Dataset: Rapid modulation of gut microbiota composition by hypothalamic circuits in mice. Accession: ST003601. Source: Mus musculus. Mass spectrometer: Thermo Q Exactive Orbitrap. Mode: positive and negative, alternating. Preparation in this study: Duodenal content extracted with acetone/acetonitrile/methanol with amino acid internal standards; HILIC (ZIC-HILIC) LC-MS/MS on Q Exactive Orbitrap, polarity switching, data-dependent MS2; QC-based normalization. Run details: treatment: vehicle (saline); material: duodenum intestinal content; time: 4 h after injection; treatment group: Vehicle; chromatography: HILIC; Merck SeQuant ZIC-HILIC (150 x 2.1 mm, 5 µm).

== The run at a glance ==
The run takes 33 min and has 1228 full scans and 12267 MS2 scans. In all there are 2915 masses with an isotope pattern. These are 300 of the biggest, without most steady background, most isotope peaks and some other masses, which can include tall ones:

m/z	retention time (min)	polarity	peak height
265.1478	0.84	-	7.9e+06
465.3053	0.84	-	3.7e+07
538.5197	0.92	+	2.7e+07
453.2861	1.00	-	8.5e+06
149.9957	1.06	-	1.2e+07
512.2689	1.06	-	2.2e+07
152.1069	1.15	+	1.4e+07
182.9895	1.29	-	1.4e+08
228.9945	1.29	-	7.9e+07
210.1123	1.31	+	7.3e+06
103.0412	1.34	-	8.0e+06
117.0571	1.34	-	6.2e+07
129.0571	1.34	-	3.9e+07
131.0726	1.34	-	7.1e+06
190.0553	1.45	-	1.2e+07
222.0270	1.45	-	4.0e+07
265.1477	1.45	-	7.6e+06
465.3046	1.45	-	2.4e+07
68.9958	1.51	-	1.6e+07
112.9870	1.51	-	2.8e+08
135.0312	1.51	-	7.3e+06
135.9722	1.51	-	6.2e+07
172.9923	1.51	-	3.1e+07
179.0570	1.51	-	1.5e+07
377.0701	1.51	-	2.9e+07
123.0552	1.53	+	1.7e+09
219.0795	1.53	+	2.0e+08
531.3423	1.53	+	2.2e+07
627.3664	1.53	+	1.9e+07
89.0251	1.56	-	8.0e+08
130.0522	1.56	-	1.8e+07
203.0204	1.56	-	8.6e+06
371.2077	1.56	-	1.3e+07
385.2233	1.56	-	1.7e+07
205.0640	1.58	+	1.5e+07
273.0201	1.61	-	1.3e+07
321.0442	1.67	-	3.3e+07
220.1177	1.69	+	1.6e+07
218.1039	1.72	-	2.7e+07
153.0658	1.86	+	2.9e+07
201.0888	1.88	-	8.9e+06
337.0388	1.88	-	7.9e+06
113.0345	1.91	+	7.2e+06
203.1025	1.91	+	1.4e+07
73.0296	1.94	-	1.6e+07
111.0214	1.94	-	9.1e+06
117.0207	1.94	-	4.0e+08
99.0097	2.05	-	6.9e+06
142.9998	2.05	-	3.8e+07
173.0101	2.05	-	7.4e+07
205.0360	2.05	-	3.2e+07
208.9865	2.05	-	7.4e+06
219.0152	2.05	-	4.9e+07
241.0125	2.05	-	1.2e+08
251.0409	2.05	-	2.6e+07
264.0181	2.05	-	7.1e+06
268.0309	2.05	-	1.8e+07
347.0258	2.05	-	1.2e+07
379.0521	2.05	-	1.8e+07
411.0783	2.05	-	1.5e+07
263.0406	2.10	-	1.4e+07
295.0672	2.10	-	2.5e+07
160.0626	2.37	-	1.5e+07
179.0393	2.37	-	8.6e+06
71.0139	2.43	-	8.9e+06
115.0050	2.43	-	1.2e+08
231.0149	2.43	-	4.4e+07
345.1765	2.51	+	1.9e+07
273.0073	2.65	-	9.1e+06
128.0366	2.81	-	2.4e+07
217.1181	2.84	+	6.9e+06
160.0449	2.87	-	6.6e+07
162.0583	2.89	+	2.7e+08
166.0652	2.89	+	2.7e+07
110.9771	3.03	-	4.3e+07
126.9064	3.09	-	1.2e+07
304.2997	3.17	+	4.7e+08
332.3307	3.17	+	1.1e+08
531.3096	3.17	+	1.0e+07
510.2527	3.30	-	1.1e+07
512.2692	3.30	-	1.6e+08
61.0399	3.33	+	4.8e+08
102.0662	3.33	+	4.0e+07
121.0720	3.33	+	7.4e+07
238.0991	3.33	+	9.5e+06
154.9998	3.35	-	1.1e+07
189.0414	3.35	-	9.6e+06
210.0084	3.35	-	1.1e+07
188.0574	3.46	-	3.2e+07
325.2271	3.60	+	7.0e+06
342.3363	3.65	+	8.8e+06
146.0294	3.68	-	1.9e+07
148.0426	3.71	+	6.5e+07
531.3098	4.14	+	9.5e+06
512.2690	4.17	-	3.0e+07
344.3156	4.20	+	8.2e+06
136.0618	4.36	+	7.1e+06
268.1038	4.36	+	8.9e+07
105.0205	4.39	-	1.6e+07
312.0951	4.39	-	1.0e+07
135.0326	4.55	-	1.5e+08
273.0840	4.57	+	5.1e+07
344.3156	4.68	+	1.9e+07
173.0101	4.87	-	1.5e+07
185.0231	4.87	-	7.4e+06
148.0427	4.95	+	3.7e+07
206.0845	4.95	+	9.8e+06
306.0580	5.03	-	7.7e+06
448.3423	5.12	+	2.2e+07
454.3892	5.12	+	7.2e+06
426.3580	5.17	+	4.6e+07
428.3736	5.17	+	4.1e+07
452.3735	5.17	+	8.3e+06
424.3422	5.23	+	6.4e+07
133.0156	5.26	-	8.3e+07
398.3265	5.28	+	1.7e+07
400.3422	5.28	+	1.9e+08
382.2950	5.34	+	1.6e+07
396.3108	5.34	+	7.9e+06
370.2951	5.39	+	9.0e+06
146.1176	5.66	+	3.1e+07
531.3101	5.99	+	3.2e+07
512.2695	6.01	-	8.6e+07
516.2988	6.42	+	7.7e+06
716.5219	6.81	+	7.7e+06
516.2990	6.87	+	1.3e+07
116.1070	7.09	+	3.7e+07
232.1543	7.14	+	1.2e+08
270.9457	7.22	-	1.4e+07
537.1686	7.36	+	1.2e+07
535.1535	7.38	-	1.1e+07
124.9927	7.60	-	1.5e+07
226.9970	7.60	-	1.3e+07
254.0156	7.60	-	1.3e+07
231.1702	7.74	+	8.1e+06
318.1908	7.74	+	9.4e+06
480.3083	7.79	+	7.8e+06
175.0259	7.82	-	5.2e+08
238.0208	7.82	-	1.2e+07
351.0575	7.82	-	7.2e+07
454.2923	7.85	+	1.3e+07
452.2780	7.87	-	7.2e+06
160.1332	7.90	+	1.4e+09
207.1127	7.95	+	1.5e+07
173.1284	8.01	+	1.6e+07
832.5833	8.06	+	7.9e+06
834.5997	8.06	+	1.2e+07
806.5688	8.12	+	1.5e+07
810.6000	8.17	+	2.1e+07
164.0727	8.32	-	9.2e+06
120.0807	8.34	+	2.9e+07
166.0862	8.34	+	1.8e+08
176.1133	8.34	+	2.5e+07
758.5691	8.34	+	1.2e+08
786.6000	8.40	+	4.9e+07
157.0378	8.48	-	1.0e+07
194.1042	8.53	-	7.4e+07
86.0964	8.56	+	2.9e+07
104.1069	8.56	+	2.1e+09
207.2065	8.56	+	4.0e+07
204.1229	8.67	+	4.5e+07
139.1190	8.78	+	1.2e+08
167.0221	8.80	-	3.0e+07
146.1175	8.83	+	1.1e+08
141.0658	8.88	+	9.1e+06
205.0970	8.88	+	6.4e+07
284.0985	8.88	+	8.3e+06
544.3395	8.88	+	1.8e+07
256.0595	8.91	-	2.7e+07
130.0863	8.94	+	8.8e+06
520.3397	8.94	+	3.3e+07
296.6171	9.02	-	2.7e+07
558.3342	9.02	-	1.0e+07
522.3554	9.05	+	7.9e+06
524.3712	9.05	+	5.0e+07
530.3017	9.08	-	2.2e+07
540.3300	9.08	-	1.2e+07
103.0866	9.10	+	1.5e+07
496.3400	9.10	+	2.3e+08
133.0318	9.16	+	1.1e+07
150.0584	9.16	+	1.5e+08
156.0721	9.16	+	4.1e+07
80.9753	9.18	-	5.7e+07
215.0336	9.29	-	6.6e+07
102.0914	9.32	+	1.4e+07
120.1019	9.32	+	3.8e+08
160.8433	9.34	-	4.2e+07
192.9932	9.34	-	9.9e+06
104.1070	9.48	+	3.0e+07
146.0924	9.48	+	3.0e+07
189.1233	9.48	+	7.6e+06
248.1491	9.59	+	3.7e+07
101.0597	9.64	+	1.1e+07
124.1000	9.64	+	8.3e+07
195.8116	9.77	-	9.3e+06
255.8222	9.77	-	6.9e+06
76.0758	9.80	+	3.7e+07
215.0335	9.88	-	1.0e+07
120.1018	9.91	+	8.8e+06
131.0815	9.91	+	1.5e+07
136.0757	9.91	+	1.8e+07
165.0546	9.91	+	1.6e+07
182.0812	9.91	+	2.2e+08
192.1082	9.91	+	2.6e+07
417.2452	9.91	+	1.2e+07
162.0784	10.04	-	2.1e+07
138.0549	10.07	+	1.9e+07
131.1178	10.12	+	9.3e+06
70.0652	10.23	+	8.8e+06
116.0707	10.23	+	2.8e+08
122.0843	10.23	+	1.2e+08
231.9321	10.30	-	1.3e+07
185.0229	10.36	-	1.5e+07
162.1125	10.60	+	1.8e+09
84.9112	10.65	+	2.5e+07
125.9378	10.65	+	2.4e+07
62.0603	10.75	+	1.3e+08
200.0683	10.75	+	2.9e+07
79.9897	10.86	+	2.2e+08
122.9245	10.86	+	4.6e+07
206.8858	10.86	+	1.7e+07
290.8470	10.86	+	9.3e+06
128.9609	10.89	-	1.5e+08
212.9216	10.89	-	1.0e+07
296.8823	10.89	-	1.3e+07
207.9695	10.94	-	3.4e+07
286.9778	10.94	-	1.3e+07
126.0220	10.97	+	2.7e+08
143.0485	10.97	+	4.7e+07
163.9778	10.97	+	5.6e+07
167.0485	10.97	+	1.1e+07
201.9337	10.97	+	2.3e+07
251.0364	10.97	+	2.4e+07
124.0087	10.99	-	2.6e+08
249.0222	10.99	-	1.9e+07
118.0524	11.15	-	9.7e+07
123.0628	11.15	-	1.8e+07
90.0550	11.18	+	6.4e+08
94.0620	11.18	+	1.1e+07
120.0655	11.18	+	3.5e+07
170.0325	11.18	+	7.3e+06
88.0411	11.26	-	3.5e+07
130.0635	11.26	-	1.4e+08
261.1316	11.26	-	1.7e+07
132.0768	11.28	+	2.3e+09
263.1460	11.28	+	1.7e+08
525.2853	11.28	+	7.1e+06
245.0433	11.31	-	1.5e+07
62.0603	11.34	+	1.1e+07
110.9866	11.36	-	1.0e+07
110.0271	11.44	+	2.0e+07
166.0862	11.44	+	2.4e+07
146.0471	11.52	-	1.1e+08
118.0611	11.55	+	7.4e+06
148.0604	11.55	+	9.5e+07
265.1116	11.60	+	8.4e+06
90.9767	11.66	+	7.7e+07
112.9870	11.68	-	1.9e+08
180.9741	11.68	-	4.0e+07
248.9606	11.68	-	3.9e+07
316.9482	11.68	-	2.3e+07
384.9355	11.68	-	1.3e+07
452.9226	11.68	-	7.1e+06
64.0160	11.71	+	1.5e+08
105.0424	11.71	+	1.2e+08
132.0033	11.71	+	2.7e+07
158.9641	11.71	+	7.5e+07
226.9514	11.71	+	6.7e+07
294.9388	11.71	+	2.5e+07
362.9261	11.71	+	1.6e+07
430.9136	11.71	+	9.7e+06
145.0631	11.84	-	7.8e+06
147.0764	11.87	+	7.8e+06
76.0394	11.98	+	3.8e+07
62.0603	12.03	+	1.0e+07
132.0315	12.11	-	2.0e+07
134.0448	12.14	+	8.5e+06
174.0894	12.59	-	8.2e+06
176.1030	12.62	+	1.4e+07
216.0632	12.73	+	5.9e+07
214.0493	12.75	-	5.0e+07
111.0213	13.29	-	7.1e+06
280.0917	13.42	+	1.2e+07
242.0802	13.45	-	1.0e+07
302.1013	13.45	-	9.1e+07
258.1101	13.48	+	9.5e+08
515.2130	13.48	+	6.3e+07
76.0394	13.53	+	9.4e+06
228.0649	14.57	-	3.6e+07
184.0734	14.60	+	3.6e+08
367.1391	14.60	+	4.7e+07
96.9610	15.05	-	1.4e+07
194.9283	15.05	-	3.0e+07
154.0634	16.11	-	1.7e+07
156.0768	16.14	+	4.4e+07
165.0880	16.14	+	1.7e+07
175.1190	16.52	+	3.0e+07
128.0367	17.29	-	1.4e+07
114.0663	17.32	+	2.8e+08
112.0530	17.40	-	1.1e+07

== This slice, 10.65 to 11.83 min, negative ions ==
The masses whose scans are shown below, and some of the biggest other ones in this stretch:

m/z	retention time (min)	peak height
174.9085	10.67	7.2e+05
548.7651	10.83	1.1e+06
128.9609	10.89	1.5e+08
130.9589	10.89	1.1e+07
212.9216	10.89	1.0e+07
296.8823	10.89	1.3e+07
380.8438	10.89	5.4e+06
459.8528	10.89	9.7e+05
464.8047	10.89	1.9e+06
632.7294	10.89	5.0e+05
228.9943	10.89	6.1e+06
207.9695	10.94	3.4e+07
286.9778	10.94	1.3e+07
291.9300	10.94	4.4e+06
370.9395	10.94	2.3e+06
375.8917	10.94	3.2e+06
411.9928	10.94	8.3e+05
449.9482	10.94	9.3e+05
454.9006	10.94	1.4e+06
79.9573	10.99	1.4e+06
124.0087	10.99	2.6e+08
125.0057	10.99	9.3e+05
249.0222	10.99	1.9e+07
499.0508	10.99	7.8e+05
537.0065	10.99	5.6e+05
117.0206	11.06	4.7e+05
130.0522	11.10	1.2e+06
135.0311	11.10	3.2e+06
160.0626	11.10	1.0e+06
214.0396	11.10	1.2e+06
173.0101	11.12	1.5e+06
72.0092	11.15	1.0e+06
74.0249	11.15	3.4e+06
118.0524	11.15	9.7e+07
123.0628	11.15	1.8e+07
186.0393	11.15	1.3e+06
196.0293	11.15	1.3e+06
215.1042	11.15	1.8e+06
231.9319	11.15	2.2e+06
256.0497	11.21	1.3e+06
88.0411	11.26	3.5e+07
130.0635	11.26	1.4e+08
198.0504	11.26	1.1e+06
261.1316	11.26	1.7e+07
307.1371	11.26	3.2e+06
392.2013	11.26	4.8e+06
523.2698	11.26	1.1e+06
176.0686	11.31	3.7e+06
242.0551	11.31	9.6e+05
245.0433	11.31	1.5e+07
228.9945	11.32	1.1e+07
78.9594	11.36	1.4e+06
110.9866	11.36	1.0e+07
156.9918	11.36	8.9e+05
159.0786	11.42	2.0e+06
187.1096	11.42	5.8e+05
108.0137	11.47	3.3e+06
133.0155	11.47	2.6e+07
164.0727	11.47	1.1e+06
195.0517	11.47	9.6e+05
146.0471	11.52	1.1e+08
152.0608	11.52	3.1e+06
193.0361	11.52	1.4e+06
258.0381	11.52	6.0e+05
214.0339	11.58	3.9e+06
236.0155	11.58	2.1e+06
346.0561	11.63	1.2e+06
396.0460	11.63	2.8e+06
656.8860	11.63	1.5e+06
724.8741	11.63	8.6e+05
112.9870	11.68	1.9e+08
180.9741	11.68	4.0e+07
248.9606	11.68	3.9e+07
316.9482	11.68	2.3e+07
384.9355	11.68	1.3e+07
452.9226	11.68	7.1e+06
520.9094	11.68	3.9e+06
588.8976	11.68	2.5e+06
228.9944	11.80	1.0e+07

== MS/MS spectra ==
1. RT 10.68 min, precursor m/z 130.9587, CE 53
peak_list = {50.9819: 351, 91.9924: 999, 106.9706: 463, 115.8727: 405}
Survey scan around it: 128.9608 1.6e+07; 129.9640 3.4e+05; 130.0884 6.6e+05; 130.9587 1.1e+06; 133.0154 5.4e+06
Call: Reads as inorganic or metal-containing ion.

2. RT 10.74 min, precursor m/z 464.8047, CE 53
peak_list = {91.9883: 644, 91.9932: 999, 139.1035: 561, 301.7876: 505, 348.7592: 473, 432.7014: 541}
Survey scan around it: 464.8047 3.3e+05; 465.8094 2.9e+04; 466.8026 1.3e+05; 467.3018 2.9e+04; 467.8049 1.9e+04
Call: Reads as inorganic or metal-containing ion. A better scan would help confirm this.

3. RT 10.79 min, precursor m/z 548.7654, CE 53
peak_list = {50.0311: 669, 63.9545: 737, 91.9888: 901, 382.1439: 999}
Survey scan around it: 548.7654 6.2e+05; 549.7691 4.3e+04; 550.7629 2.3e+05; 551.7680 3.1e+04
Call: Reads as inorganic or metal-containing ion. A better scan would help confirm this.

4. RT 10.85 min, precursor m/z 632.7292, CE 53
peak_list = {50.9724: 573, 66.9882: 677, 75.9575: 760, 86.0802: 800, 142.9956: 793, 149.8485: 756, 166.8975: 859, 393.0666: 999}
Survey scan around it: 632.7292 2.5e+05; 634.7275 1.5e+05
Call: Reads as inorganic or metal-containing ion. A better scan would help confirm this.

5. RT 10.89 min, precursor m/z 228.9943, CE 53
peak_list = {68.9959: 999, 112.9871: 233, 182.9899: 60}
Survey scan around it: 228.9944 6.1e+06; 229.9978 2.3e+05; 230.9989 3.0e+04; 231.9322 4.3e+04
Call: Ion formula probably C4H3F6O4-.
Annotated peaks:
68.9959 CF3-

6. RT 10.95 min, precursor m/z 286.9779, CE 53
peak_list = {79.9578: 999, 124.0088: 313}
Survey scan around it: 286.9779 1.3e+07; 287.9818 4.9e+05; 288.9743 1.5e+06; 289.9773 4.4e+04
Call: Reads as inorganic or metal-containing ion. A better scan would help confirm this.

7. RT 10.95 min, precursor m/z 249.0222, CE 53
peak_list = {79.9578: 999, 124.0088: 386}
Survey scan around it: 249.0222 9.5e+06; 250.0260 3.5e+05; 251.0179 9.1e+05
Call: Probably not a sample metabolite as such: calcium adduct ion, CaC12H7N3O-.

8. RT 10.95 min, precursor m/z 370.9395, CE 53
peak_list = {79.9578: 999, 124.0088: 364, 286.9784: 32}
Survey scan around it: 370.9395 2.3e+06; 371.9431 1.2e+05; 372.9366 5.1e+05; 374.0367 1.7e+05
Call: Reads as inorganic or metal-containing ion.

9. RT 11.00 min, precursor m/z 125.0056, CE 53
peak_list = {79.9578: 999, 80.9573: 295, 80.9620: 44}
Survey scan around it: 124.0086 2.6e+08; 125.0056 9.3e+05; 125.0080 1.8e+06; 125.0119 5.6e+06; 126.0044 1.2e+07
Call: Reads as inorganic or metal-containing ion. The spectrum may be mixed.

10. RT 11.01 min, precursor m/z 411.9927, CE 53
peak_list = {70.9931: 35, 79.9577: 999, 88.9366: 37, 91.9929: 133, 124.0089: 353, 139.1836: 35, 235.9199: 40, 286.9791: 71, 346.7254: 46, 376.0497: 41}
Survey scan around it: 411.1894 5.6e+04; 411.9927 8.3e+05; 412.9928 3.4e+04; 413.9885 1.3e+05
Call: Ranked ion formulas (unconfirmed): C14H12N3O6P2S- 0.14.

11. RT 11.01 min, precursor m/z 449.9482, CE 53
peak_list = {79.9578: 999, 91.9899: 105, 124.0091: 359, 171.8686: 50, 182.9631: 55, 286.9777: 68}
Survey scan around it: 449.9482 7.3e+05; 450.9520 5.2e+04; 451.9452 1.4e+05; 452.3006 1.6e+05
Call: Reads as inorganic or metal-containing ion.

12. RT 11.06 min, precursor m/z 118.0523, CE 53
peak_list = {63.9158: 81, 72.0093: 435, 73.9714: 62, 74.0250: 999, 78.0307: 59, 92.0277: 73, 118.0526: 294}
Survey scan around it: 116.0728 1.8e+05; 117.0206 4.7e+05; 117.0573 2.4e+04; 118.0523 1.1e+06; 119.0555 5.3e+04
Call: Low-mass fragments fit 74.0250 C2H4NO2-, 72.0093 C2H2NO2-. Possible markers: 74.0250 (glycinate).

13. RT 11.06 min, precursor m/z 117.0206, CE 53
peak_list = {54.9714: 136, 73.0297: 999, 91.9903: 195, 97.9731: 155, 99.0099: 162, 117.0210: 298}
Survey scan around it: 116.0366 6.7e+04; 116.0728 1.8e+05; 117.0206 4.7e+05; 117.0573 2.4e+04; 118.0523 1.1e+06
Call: The ion is C5HN4-. This ion alone may not settle the call.

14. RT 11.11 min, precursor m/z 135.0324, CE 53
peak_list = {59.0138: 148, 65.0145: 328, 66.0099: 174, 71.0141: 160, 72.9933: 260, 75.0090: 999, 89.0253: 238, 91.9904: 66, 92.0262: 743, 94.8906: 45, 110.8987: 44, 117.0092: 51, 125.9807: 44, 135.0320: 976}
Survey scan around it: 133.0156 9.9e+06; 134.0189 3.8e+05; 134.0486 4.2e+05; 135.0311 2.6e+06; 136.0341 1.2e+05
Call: Neutral losses: HNCO to 92.0262. Low-mass fragments fit 71.0141 C3H3O2-.

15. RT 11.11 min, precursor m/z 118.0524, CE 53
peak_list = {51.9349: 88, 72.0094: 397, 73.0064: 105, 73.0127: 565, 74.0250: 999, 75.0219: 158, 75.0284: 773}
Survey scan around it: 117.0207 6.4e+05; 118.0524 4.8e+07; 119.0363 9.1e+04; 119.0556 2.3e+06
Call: Low-mass fragments fit 74.0250 C2H4NO2-, 72.0094 C2H2NO2-. Possible markers: 74.0250 (glycinate).

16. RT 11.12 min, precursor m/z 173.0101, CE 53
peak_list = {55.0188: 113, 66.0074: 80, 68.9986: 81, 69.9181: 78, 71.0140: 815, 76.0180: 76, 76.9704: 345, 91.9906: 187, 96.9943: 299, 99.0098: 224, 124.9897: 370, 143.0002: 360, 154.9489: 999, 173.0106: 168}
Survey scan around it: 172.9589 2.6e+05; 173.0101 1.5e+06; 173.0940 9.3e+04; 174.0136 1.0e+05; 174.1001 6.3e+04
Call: C6H5O6-; most likely C6H6O6 as [M-H]-. No structure assigned.

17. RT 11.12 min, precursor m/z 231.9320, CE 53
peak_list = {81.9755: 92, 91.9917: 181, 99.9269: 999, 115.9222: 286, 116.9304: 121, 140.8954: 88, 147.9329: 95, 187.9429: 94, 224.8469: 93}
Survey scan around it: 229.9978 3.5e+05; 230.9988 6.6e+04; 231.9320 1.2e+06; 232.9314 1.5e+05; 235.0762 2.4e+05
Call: Reads as inorganic or metal-containing ion.

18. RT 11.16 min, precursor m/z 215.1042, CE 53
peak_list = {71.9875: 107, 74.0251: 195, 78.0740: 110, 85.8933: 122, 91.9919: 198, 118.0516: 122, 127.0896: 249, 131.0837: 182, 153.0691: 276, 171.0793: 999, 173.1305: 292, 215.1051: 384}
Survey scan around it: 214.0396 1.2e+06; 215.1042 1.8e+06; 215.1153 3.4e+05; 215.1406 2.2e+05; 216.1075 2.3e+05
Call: The ion is C9H15N2O4-. A better scan would help confirm this. Much of the strong signal is not assigned to this ion.

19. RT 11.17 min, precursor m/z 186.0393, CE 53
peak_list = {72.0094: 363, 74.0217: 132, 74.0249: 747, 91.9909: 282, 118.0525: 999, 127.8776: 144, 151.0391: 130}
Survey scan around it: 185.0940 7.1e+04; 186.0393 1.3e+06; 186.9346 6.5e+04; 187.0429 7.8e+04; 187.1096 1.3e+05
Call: Low-mass fragments fit 74.0249 C2H4NO2-, 72.0094 C2H2NO2-. Possible markers: 74.0249 (glycinate).

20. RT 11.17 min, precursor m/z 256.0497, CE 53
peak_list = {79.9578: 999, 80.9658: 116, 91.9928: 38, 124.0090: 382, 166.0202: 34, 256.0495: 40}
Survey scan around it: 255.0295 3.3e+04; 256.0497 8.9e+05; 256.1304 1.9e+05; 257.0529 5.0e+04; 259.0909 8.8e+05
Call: Ion formula probably C7H14NO7S-. A better scan would help confirm this.
Annotated peaks:
80.9658 HO3S-
256.0495 C7H14NO7S- precursor

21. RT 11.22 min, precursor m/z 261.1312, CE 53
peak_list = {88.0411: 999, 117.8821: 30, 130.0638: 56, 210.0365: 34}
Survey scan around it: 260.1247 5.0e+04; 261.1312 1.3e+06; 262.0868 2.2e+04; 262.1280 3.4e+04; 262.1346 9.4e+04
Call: Ion formula probably C8H17N6O4-. A better scan would help confirm this.
Annotated peaks:
88.0411 C3H6NO2-

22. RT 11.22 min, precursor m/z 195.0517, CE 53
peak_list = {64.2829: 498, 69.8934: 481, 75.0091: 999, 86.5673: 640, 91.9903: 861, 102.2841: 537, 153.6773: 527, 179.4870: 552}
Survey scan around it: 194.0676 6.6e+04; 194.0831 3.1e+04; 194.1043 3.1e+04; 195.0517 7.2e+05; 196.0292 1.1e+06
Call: Ion formula probably C6H11O7-. A better scan would help confirm this. Much of the strong signal is not assigned to this ion.

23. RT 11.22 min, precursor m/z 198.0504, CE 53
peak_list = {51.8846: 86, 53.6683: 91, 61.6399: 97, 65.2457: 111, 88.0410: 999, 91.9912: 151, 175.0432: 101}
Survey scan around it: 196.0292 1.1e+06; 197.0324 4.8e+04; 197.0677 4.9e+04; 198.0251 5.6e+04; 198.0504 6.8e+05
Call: Ion formula probably C5H9N3NaO4-. This ion alone may not settle the call.
Annotated peaks:
88.0410 C3H6NO2-

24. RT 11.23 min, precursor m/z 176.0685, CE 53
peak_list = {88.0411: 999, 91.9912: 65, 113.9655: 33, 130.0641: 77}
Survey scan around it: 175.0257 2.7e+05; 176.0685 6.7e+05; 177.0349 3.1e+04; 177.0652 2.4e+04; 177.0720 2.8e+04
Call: Ion formula probably C5H10N3O4-.
Annotated peaks:
88.0411 C3H6NO2- (C2H4N2O2 lost)

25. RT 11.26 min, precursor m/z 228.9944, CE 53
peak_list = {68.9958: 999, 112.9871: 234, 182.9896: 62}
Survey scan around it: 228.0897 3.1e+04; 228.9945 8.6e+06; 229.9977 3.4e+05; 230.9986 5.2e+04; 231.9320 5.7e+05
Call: Ion formula probably C4H3F6O4-.
Annotated peaks:
68.9958 CF3-
182.9896 C3HF6O2- (CH2O2 lost)

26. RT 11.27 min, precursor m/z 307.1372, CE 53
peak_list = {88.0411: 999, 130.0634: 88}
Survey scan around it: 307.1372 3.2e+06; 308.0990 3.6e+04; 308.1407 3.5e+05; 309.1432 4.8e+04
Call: Elutes with scan 21, and together they fit one molecule, C8H18N6O4, as [M-H]- there and [M+HCOO]- here. So this ion is probably C9H19N6O6-.
Annotated peaks:
88.0411 C3H6NO2-

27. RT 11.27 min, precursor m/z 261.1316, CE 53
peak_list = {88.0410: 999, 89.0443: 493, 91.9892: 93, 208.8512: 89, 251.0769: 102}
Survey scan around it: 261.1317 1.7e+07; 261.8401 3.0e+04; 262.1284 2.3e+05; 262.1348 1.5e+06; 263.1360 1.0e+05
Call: Ion formula probably C8H17N6O4-. A better scan would help confirm this.
Annotated peaks:
88.0410 C3H6NO2-

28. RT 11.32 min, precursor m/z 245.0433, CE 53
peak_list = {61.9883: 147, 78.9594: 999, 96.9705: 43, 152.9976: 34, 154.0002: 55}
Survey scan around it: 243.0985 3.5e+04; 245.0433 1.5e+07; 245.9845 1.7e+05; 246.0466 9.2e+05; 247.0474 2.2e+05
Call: The ion is C6H14O8P-.
Annotated peaks:
78.9594 O3P-
96.9705 H2O4P-

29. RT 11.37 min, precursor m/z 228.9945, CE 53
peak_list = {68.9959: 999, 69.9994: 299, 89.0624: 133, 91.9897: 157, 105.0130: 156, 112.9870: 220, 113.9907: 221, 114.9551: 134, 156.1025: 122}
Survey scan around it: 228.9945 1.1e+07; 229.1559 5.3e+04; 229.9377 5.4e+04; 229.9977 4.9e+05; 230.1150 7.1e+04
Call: The ion is C4H3F6O4-. A better scan would help confirm this. Much of the strong signal is not assigned to this ion.

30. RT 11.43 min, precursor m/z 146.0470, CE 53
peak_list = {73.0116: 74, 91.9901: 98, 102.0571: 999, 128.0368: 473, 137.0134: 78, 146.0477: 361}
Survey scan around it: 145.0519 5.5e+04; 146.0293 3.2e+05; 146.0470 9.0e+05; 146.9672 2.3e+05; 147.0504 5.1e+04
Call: Neutral losses: H2O to 128.0368, CO2 to 102.0571.

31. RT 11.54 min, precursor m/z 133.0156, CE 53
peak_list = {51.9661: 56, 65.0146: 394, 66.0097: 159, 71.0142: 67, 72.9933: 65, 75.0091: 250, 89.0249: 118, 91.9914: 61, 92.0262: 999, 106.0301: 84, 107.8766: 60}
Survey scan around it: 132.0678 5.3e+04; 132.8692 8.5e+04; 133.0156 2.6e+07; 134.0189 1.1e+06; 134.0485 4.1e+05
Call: Ion formula probably C5HN4O-. Much of the strong signal is not assigned to this ion.

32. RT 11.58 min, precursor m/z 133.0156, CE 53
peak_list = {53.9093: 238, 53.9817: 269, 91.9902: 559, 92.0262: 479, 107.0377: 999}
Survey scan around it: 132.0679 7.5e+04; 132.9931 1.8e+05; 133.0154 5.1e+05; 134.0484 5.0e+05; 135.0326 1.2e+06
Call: Ion formula probably C5HN4O-. A better scan would help confirm this. Much of the strong signal is not assigned to this ion.

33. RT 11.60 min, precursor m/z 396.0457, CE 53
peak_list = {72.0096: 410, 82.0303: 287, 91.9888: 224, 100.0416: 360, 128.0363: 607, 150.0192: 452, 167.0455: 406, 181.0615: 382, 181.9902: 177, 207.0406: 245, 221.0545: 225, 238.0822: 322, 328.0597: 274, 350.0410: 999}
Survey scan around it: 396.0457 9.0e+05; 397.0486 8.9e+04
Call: Probably not a sample metabolite as such: magnesium adduct ion, MgC14H15N3O7Cl-.

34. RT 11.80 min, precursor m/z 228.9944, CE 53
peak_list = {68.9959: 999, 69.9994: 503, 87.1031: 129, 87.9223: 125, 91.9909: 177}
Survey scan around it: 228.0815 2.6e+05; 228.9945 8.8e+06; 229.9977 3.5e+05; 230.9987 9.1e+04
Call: The ion is C4H3F6O4-. A better scan would help confirm this.
Annotated peaks:
68.9959 CF3-

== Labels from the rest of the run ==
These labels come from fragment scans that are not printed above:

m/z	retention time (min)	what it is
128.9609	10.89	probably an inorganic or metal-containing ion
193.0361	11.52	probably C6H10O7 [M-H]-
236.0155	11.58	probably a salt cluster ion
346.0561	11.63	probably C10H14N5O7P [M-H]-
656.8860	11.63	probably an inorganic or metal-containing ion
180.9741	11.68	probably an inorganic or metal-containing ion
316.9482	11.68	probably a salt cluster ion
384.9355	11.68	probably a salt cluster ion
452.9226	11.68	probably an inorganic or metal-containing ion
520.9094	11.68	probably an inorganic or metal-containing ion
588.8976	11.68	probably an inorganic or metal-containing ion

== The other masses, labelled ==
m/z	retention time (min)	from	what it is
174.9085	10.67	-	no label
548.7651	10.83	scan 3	probably an inorganic or metal-containing ion
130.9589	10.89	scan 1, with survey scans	probably an isotope peak of 128.9609
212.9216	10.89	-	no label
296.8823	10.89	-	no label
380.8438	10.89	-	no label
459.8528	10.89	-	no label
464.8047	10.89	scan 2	probably an inorganic or metal-containing ion
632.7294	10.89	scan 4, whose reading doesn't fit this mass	no label
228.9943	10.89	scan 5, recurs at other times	tentatively C4H3F6O4- (perhaps background, or a peak's tail)
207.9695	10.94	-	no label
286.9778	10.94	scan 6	probably an inorganic or metal-containing ion
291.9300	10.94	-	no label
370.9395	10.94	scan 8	probably an inorganic or metal-containing ion
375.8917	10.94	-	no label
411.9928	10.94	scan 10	no label
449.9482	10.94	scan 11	probably an inorganic or metal-containing ion
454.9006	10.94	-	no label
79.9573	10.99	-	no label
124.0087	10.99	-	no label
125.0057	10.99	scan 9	probably an inorganic or metal-containing ion
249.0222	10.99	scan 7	probably a calcium adduct ion
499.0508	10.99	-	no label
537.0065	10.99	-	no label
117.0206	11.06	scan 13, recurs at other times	probably C5HN4- (perhaps background, or a peak's tail)
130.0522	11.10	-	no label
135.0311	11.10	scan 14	no label
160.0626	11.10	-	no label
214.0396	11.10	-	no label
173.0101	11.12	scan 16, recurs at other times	probably C6H6O6 [M-H]- (perhaps background, or a peak's tail)
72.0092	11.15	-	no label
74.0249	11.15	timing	probably an in-source fragment of the molecule that gives 215.1042 (C9H15N2O4-)
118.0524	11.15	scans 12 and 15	no label
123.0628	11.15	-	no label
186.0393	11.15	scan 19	no label
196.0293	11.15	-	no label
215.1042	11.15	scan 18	probably C9H15N2O4- (the spectrum may be mixed)
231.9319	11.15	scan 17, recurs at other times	probably an inorganic or metal-containing ion (perhaps background, or a peak's tail)
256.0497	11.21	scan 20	tentatively C7H14NO7S-
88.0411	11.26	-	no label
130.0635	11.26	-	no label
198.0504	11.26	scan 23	tentatively C5H9N3NaO4-
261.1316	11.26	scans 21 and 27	tentatively C8H17N6O4-, which with 307.1371 and 523.2698 fits [M-H]- of C8H18N6O4
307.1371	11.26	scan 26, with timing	probably [M+HCOO]- of the molecule that gives 261.1316 (tentatively C8H18N6O4)
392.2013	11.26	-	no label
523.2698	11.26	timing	probably [2M-H]- of the molecule that gives 261.1316 (tentatively C8H18N6O4)
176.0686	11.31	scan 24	tentatively C5H10N3O4-
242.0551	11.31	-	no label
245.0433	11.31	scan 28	C6H14O8P-
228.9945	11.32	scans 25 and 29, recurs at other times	tentatively C4H3F6O4- (perhaps background, or a peak's tail)
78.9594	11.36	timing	probably an in-source fragment of the molecule that gives 245.0433 (C6H14O8P-)
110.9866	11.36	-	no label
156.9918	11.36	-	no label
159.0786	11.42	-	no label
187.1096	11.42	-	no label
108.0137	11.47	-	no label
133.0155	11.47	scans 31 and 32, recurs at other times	tentatively C5HN4O- (the spectrum may be mixed) (perhaps background, or a peak's tail)
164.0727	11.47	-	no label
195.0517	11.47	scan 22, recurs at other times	tentatively C6H11O7- (the spectrum may be mixed) (perhaps background, or a peak's tail)
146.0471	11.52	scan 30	no label
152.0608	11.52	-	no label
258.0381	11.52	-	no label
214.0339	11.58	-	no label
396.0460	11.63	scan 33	probably a magnesium adduct ion
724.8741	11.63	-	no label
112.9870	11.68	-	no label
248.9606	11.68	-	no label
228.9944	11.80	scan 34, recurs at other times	probably C4H3F6O4- (perhaps background, or a peak's tail)

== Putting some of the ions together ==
- At 11.26 min, 3 masses probably come from one molecule, C8H18N6O4: 261.1316 [M-H]-, 307.1371 [M+HCOO]- and 523.2698 [2M-H]-.